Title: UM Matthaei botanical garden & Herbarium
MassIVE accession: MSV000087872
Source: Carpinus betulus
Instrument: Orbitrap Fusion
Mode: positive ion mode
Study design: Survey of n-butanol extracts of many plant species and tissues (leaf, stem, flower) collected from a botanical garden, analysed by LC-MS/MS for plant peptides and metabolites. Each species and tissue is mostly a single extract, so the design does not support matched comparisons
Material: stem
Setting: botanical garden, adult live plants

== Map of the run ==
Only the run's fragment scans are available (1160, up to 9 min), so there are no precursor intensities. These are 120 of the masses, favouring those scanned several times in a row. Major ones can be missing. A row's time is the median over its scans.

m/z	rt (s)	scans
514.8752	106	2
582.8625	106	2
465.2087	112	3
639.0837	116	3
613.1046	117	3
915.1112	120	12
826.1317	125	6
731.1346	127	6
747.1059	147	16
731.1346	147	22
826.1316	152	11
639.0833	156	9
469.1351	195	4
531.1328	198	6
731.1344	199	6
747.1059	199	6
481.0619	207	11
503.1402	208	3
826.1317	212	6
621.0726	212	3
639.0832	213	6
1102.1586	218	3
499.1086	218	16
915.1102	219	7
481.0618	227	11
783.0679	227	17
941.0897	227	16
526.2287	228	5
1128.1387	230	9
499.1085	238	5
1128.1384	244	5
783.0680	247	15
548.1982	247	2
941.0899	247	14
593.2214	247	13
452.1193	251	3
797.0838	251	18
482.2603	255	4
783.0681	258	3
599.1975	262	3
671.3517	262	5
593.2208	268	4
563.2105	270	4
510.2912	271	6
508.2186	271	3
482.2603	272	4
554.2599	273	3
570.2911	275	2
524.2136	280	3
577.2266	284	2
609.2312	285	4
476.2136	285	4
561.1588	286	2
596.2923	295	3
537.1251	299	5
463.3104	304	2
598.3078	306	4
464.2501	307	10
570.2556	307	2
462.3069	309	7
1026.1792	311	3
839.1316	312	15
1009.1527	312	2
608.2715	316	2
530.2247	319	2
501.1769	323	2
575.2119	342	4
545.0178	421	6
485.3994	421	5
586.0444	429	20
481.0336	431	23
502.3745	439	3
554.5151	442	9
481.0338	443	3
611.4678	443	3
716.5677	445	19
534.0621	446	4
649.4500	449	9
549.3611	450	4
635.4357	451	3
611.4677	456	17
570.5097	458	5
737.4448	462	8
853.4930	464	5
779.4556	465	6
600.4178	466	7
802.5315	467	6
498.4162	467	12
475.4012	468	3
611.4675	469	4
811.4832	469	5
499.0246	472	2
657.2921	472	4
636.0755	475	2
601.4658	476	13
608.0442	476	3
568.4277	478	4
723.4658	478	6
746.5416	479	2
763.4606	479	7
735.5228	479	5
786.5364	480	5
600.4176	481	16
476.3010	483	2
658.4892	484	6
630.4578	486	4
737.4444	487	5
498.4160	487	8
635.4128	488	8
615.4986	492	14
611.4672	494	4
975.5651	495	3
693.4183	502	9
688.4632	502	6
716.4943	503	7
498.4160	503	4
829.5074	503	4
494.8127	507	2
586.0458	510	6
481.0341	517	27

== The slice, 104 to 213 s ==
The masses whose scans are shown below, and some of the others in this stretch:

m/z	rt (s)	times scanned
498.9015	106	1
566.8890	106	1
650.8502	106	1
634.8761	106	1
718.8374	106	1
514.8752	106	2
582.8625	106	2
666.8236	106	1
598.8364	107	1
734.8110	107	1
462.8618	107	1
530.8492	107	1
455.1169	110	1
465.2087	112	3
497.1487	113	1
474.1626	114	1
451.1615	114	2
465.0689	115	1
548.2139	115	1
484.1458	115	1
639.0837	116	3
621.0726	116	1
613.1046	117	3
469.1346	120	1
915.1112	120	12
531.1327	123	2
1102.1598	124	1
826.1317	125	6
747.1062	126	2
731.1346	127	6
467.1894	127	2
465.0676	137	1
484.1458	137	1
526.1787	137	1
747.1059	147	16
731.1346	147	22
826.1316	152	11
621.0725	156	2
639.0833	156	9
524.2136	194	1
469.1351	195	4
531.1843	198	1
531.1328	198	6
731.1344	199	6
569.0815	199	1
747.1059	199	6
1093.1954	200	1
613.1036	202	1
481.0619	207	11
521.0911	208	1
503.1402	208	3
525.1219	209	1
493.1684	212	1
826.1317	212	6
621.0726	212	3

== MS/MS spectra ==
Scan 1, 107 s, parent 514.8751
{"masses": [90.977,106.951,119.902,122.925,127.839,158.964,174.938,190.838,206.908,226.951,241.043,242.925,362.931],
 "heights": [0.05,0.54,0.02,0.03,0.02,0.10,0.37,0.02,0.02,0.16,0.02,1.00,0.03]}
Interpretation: Reads as inorganic or metal-containing ion. Confidence 0.80.

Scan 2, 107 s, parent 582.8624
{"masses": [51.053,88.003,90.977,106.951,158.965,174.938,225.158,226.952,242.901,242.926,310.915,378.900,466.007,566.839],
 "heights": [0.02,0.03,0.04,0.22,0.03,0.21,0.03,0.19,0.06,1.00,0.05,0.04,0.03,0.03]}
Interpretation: Reads as inorganic or metal-containing ion. Confidence 0.80.

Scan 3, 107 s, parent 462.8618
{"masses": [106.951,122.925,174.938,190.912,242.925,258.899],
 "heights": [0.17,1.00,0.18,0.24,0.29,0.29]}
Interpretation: Reads as inorganic or metal-containing ion. Confidence 0.80.

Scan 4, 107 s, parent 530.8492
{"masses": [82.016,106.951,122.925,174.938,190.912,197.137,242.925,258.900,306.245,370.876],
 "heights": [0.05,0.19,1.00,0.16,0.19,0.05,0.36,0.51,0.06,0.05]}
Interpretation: Reads as inorganic or metal-containing ion. Confidence 0.80.

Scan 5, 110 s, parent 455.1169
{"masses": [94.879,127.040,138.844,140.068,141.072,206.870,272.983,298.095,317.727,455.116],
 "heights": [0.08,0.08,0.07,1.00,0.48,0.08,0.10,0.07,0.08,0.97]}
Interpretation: Ion formula C18H24NaO12+; adduct and structure open. Another ion of the same compound would help confirm this.

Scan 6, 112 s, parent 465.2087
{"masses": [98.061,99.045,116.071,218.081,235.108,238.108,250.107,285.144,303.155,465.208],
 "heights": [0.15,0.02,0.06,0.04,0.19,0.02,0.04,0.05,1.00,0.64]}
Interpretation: [M+H]+ of C19H32N2O11; a weak lead is COC1=C(NC(CCC(N)=O)COC2OC(CO)C(O)C(O)C2O)CC(O)(CO)CC1=O or something close to it. Confidence 0.51.
Possible structures for C19H32N2O11 [M+H]+ (probability): COC1=C(NC(CCC(N)=O)COC2OC(CO)C(O)C(O)C2O)CC(O)(CO)CC1=O, p=0.38; COC1=C(NC(CCC(N)=O)COC2C(CO)OC(O)C(O)C2O)CC(O)(CO)CC1=O, p=0.18; COC1=C(NC(CO)CCC(N)=O)CC(CO)(OC2C(CO)OC(O)C(O)C2O)CC1=O, p=0.03; other, p=0.41
Assigned peaks: 465.208: precursor; 303.155: C13H23N2O6+; 285.144: C13H21N2O5+; 250.107: C13H16NO4+; 235.108: C12H15N2O3+; 218.081: C12H12NO3+; 116.071: C5H10NO2+; 98.061: C5H8NO+

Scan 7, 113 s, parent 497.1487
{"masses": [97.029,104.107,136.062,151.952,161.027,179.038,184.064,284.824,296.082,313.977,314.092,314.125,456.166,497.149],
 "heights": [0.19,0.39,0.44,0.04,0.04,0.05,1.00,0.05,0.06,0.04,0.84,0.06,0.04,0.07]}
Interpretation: By mass alone: 136.062 C5H6N5+, 104.107 C5H14NO+, 97.029 C5H5O2+. Possible markers: 136.062 (protonated adenine), 104.107 (choline).

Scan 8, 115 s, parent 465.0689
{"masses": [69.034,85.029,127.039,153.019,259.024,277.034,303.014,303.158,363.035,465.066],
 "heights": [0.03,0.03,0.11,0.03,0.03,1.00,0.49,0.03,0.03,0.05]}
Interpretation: Ion C20H17O13+, likely [M+H-H2O]+ of C20H18O14; structure open. Confidence 0.80.
Possible structures for C20H18O14 [M+H-H2O]+ (probability): O=C1OCC2OC(O)C(O)C(OC(=O)c3cc(O)c(O)c(O)c3-c3c1cc(O)c(O)c3O)C2O, p=0.05; O=C1OCC2OC(O)C(OC(=O)c3cc(O)c(O)c(O)c3-c3c1cc(O)c(O)c3O)C(O)C2O, p=0.04; O=C1OC2C(O)OC(CO)C(O)C2OC(=O)c2cc(O)c(O)c(O)c2-c2c1cc(O)c(O)c2O, p=0.04; O=CC(O)C1OC(=O)c2cc(O)c(O)c(O)c2-c2c(cc(O)c(O)c2O)C(=O)OCC(O)C1O, p=0.04; O=C1OCC2OC(O)C(O)C(O)C2OC(=O)c2cc(O)c(O)c(O)c2-c2c1cc(O)c(O)c2O, p=0.04; other, p=0.79
Assigned peaks: 465.066: precursor; 277.034: C13H9O7+; 127.039: C6H7O3+

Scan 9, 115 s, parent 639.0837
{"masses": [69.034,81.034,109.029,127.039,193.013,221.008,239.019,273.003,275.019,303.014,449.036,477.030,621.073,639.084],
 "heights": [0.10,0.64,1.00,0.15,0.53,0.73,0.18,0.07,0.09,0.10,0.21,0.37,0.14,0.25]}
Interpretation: Precursor ion composition C26H23O19+; no structure assigned.
Assigned peaks: 639.084: precursor; 621.073: C26H21O18+ (H2O lost); 477.030: C20H13O14+; 449.036: C19H13O13+; 275.019: C13H7O7+; 239.019: C10H7O7+; 193.013: C9H5O5+; 127.039: C6H7O3+; 109.029: C6H5O2+; 81.034: C5H5O+; 69.034: C4H5O+

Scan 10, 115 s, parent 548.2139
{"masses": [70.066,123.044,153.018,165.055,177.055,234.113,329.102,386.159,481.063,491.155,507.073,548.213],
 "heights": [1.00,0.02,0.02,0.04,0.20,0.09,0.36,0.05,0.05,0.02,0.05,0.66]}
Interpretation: Ion C27H34NO11+, likely [M+H]+ of C27H33NO11; structure open. Confidence 0.96. Class: Flavonoids.
Assigned peaks: 548.213: precursor; 386.159: C21H24NO6+; 329.102: C18H17O6+; 234.113: C13H16NO3+; 177.055: C10H9O3+; 165.055: C9H9O3+; 70.066: C4H8N+

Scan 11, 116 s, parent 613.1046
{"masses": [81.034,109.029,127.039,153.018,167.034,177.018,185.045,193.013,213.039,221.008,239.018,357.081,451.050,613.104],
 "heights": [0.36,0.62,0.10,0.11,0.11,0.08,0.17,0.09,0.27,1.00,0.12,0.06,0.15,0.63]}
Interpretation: Ion formula probably C25H25O18+. Confidence 0.51.
Assigned peaks: 613.104: precursor; 451.050: C19H15O13+; 357.081: C15H17O10+; 239.018: C10H7O7+; 213.039: C9H9O6+; 193.013: C9H5O5+; 185.045: C8H9O5+; 177.018: C9H5O4+; 167.034: C8H7O4+; 153.018: C7H5O4+; 127.039: C6H7O3+; 109.029: C6H5O2+; 81.034: C5H5O+

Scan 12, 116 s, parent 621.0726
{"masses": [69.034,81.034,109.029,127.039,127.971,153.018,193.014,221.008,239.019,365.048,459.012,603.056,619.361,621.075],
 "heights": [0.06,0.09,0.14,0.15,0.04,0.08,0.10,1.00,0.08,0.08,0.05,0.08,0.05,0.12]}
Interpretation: Ion formula probably C26H21O18+. Confidence 0.51.
Assigned peaks: 621.075: precursor; 239.019: C10H7O7+; 193.014: C9H5O5+; 153.018: C7H5O4+; 127.039: C6H7O3+; 109.029: C6H5O2+; 81.034: C5H5O+; 69.034: C4H5O+

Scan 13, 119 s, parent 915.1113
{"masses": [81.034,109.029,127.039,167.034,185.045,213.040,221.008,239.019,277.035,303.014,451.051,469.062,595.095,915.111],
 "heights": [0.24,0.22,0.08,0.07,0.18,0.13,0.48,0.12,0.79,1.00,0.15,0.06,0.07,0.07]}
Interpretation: Ion formula C39H31O26+; adduct and structure open. Confidence 0.96.
Assigned peaks: 915.111: precursor; 595.095: C25H23O17+; 469.062: C19H17O14+; 451.051: C19H15O13+; 277.035: C13H9O7+; 239.019: C10H7O7+; 213.040: C9H9O6+; 185.045: C8H9O5+; 167.034: C8H7O4+; 127.039: C6H7O3+; 109.029: C6H5O2+; 81.034: C5H5O+

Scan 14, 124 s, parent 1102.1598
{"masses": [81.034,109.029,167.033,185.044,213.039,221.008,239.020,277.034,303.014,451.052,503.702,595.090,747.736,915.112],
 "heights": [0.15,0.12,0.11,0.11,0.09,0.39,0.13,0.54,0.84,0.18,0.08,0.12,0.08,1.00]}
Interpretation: Ion C46H40NO31+, likely [M+NH4]+ of C46H36O31; structure open. Confidence 0.95.
Possible structures for C46H36O31 [M+NH4]+ (probability): O=C(OC1OC2COC(=O)c3cc(O)c(O)c(O)c3-c3c(cc(O)c(O)c3O)C(=O)OC3C2OC(=O)C24CC5(O)OC6(OCC(O)C6O)C2OC2(O)C4c4c(cc(O)c(O)c4OC52O)C(=O)OC13)c1cc(O)c(O)c(O)c1, p=0.14; O=C(OC1OC2COC(=O)c3cc(O)c(O)c(O)c3-c3c(cc(O)c(O)c3O)C(=O)OC3C2OC(=O)C24CC5(O)OC6(OCC(O)C6O)C2OC5(O)C2(O)Oc5c(O)c(O)cc(c5C42)C(=O)OC13)c1cc(O)c(O)c(O)c1, p=0.08; other, p=0.78
Assigned peaks: 451.052: C19H15O13+; 277.034: C13H9O7+; 239.020: C10H7O7+; 213.039: C9H9O6+; 185.044: C8H9O5+; 167.033: C8H7O4+; 109.029: C6H5O2+; 81.034: C5H5O+

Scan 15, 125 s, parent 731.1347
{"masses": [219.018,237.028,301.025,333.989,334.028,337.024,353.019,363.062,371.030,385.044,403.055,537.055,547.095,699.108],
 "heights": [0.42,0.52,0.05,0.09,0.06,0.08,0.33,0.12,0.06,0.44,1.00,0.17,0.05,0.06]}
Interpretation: Formula candidates: C26H37O20P2+, score 0.19.

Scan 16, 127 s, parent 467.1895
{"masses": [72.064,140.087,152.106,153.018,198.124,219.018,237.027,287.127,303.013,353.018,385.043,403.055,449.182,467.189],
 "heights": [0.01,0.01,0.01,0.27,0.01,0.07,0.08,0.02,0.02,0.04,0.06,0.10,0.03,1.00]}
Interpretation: Ion formula C21H32NaO10+; adduct and structure open. This scan alone may not settle the call.

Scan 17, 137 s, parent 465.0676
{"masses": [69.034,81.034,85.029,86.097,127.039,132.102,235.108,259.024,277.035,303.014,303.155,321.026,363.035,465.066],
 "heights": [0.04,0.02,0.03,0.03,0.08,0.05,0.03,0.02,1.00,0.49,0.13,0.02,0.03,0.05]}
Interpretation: Ion C20H17O13+, likely [M+H-H2O]+ of C20H18O14; structure open. Confidence 0.79.
Possible structures for C20H18O14 [M+H-H2O]+ (probability): O=C1OCC2OC(O)C(O)C(OC(=O)c3cc(O)c(O)c(O)c3-c3c1cc(O)c(O)c3O)C2O, p=0.05; O=C1OCC2OC(O)C(OC(=O)c3cc(O)c(O)c(O)c3-c3c1cc(O)c(O)c3O)C(O)C2O, p=0.04; O=C1OC2C(O)OC(CO)C(O)C2OC(=O)c2cc(O)c(O)c(O)c2-c2c1cc(O)c(O)c2O, p=0.04; O=CC(O)C1OC(=O)c2cc(O)c(O)c(O)c2-c2c(cc(O)c(O)c2O)C(=O)OCC(O)C1O, p=0.04; O=C1OCC2OC(O)C(O)C(O)C2OC(=O)c2cc(O)c(O)c(O)c2-c2c1cc(O)c(O)c2O, p=0.04; other, p=0.79
Assigned peaks: 465.066: precursor; 277.035: C13H9O7+; 127.039: C6H7O3+

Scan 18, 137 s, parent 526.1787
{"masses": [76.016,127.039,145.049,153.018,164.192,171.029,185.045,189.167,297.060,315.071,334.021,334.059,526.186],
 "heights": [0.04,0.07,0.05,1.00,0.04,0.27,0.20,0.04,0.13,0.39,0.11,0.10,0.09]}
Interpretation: By mass alone: 127.039 C6H7O3+.

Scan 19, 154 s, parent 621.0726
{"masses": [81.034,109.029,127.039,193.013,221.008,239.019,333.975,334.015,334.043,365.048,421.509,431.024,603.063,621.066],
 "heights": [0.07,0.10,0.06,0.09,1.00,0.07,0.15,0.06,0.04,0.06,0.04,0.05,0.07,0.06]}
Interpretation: Ion formula probably C26H21O18+. Confidence 0.51.
Assigned peaks: 621.066: precursor; 603.063: C26H19O17+ (H2O lost); 431.024: C19H11O12+; 239.019: C10H7O7+; 193.013: C9H5O5+; 127.039: C6H7O3+; 109.029: C6H5O2+; 81.034: C5H5O+

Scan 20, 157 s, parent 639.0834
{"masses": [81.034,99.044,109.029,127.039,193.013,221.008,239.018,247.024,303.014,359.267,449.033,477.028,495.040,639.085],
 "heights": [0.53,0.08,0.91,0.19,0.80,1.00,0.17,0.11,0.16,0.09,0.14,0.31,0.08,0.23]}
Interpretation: By mass alone: 127.039 C6H7O3+, 109.029 C6H5O2+, 99.044 C5H7O2+, 81.034 C5H5O+.

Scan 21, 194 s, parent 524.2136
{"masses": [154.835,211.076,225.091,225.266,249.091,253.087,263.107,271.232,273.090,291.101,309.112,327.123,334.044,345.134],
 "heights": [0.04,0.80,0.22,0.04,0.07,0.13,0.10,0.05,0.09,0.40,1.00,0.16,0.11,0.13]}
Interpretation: Ion C25H34NO11+, likely [M+NH4]+ of C25H30O11; structure open. Confidence 0.98. Class: Diarylheptanoids.
Assigned peaks: 345.134: C19H21O6+; 327.123: C19H19O5+; 273.090: C19H13O2+; 263.107: C18H15O2+; 253.087: C16H13O3+; 249.091: C17H13O2+; 225.091: C15H13O2+; 211.076: C14H11O2+

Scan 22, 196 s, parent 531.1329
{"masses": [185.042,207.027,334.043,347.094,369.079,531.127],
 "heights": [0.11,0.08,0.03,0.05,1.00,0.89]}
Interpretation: Formula candidates: C26H27O10S+, score 0.10. Mass differences fit C6H10O5 to 369.079.

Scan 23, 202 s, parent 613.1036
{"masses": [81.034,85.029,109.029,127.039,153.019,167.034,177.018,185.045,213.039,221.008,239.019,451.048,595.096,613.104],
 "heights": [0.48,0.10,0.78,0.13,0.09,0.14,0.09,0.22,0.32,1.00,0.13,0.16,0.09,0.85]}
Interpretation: Ion formula probably C25H25O18+. Confidence 0.51.
Assigned peaks: 613.104: precursor; 595.096: C25H23O17+ (H2O lost); 239.019: C10H7O7+; 213.039: C9H9O6+; 185.045: C8H9O5+; 177.018: C9H5O4+; 167.034: C8H7O4+; 153.019: C7H5O4+; 127.039: C6H7O3+; 109.029: C6H5O2+; 85.029: C4H5O2+; 81.034: C5H5O+

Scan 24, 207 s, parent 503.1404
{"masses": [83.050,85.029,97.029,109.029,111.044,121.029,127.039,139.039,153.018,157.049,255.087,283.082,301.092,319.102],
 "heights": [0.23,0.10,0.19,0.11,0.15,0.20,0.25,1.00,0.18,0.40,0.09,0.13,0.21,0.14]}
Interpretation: Ion C21H27O14+, likely [M+H]+ of C21H26O14; structure open. Confidence 0.86.
Assigned peaks: 319.102: C13H19O9+; 301.092: C13H17O8+; 283.082: C13H15O7+; 255.087: C12H15O6+; 157.049: C7H9O4+; 153.018: C7H5O4+; 139.039: C7H7O3+; 127.039: C6H7O3+; 121.029: C7H5O2+; 111.044: C6H7O2+; 109.029: C6H5O2+; 97.029: C5H5O2+; 85.029: C4H5O2+; 83.050: C5H7O+

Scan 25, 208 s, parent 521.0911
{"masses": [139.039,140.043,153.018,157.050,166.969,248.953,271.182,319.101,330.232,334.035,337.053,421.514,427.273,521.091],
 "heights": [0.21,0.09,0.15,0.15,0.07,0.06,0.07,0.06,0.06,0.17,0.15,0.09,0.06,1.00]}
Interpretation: Ion formula C21H22NaO14+; adduct and structure open. Another ion of the same compound would help confirm this.

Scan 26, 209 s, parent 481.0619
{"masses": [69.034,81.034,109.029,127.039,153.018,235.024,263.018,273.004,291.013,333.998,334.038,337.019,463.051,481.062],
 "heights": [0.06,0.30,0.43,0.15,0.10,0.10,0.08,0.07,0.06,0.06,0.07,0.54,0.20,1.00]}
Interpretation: Ion formula C20H17O14+; adduct and structure open. Confidence 0.96.
Assigned peaks: 481.062: precursor; 463.051: C20H15O13+ (H2O lost); 337.019: C14H9O10+; 291.013: C13H7O8+; 263.018: C12H7O7+; 235.024: C11H7O6+; 153.018: C7H5O4+; 127.039: C6H7O3+; 109.029: C6H5O2+; 81.034: C5H5O+; 69.034: C4H5O+

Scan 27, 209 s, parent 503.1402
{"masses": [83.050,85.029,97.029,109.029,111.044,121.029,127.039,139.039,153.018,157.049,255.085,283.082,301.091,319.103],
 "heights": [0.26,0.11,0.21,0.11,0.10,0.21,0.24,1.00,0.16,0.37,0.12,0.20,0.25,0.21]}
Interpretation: Ion formula C21H27O14+; adduct and structure open. Confidence 0.96.
Assigned peaks: 319.103: C13H19O9+; 301.091: C13H17O8+; 283.082: C13H15O7+; 157.049: C7H9O4+; 153.018: C7H5O4+; 139.039: C7H7O3+; 127.039: C6H7O3+; 121.029: C7H5O2+; 111.044: C6H7O2+; 109.029: C6H5O2+; 97.029: C5H5O2+; 85.029: C4H5O2+; 83.050: C5H7O+

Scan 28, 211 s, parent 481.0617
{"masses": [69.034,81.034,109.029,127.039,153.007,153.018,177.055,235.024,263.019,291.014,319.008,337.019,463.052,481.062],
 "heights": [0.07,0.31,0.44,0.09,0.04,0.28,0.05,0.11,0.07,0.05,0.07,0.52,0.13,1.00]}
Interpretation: Ion formula C20H17O14+; adduct and structure open. Confidence 0.96.
Assigned peaks: 481.062: precursor; 463.052: C20H15O13+ (H2O lost); 337.019: C14H9O10+; 291.014: C13H7O8+; 263.019: C12H7O7+; 235.024: C11H7O6+; 177.055: C10H9O3+; 153.018: C7H5O4+; 127.039: C6H7O3+; 109.029: C6H5O2+; 81.034: C5H5O+; 69.034: C4H5O+

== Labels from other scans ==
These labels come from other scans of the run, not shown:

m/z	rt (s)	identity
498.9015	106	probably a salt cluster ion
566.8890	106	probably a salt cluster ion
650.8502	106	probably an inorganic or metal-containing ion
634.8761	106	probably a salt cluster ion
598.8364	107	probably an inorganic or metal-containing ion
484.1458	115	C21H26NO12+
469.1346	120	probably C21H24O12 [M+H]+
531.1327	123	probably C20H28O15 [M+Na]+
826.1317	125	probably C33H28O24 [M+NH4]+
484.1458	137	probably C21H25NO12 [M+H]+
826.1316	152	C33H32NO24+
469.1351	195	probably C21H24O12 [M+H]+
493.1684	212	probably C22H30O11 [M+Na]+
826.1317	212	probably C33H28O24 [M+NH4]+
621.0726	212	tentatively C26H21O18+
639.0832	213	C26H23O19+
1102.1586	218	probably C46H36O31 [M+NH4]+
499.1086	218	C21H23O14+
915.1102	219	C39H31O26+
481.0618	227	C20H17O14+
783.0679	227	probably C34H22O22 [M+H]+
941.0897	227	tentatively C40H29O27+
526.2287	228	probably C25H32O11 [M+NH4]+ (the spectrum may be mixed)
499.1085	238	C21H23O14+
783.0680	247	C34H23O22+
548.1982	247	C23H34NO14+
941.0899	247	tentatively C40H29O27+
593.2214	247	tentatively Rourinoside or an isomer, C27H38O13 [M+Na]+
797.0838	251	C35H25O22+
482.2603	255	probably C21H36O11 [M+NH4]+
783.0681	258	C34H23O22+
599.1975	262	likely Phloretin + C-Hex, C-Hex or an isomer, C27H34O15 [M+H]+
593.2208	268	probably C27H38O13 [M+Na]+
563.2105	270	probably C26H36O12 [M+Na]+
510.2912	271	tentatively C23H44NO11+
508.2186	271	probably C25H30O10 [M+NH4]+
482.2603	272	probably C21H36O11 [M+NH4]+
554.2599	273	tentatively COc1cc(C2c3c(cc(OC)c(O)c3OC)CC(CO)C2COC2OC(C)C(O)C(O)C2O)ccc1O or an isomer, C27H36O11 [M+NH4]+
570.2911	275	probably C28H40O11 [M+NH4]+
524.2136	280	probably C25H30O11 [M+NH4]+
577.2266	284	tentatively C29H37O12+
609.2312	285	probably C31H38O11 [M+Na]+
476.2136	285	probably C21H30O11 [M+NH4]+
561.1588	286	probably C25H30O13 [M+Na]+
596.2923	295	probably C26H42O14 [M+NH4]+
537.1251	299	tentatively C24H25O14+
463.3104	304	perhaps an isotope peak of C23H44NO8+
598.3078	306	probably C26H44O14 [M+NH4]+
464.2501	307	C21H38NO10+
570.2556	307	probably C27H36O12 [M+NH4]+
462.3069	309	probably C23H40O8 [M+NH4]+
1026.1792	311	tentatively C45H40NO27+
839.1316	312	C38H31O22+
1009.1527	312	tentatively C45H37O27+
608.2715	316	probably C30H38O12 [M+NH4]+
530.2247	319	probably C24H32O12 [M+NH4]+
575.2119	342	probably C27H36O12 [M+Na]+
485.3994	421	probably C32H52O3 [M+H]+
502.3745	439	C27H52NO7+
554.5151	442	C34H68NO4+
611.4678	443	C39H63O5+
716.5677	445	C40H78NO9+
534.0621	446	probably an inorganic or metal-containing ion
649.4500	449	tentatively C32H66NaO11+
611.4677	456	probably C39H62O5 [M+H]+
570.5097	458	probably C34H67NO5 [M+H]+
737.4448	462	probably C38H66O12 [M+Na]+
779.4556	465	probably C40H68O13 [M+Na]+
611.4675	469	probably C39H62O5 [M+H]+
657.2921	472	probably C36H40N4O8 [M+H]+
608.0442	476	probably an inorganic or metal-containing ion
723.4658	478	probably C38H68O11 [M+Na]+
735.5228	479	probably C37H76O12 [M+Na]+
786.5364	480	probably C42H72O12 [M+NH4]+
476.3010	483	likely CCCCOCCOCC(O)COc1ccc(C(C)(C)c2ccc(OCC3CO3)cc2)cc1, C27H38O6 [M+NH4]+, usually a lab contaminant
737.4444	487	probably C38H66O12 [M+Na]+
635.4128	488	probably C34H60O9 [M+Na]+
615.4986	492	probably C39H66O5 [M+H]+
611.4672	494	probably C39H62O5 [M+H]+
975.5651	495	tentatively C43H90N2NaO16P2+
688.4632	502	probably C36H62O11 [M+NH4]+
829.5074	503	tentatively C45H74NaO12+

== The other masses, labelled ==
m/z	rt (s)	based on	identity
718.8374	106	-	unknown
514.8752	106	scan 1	probably an inorganic or metal-containing ion
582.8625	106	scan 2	probably an inorganic or metal-containing ion
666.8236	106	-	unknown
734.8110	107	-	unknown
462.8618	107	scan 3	probably an inorganic or metal-containing ion
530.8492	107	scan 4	probably an inorganic or metal-containing ion
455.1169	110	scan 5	probably C18H24NaO12+
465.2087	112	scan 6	tentatively COC1=C(NC(CCC(N)=O)COC2OC(CO)C(O)C(O)C2O)CC(O)(CO)CC1=O or an isomer, C19H32N2O11 [M+H]+
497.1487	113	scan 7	unknown
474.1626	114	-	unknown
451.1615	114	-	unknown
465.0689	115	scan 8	probably C20H18O14 [M+H-H2O]+
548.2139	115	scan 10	probably C27H33NO11 [M+H]+
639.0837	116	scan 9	C26H23O19+
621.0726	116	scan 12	tentatively C26H21O18+
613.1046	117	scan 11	tentatively C25H25O18+
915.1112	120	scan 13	C39H31O26+
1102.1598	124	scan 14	probably C46H36O31 [M+NH4]+
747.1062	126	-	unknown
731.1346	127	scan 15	unknown
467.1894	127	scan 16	probably C21H32NaO10+
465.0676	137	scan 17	probably C20H18O14 [M+H-H2O]+
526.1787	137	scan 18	unknown
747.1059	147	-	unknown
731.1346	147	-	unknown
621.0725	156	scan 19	tentatively C26H21O18+
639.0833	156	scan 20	unknown
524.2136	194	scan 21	probably C25H30O11 [M+NH4]+
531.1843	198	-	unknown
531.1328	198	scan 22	unknown
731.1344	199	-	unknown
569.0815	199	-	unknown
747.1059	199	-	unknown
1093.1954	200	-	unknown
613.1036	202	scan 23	tentatively C25H25O18+
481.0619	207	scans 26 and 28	C20H17O14+
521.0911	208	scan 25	probably C21H22NaO14+
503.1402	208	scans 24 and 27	probably C21H26O14 [M+H]+
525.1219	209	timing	probably [M+Na]+ of the molecule that gives 503.1402 (C21H26O14)
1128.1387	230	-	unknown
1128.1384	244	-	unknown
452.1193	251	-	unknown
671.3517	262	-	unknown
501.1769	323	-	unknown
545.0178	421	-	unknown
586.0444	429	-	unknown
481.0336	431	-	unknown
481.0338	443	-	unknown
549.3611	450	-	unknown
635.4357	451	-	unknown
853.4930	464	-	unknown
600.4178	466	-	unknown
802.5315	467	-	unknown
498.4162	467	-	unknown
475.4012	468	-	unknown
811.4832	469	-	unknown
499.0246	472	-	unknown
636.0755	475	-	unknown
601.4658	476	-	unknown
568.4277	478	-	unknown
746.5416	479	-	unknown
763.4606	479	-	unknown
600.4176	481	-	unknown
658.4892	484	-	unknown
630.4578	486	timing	probably [M+NH4]+ of the molecule that gives 635.4128 (C34H60O9)
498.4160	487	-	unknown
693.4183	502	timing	probably [M+Na]+ of the molecule that gives 688.4632 (C36H62O11)
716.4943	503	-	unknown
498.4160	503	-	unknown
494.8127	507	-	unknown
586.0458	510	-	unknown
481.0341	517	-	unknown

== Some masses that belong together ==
- At 208 s, 2 masses probably come from one molecule, C21H26O14: 503.1402 [M+H]+ and 525.1219 [M+Na]+.
- At 488 s, 2 masses probably come from one molecule, C34H60O9: 635.4128 [M+Na]+ and 630.4578 [M+NH4]+.
- At 502 s, 2 masses probably come from one molecule, C36H62O11: 688.4632 [M+NH4]+ and 693.4183 [M+Na]+.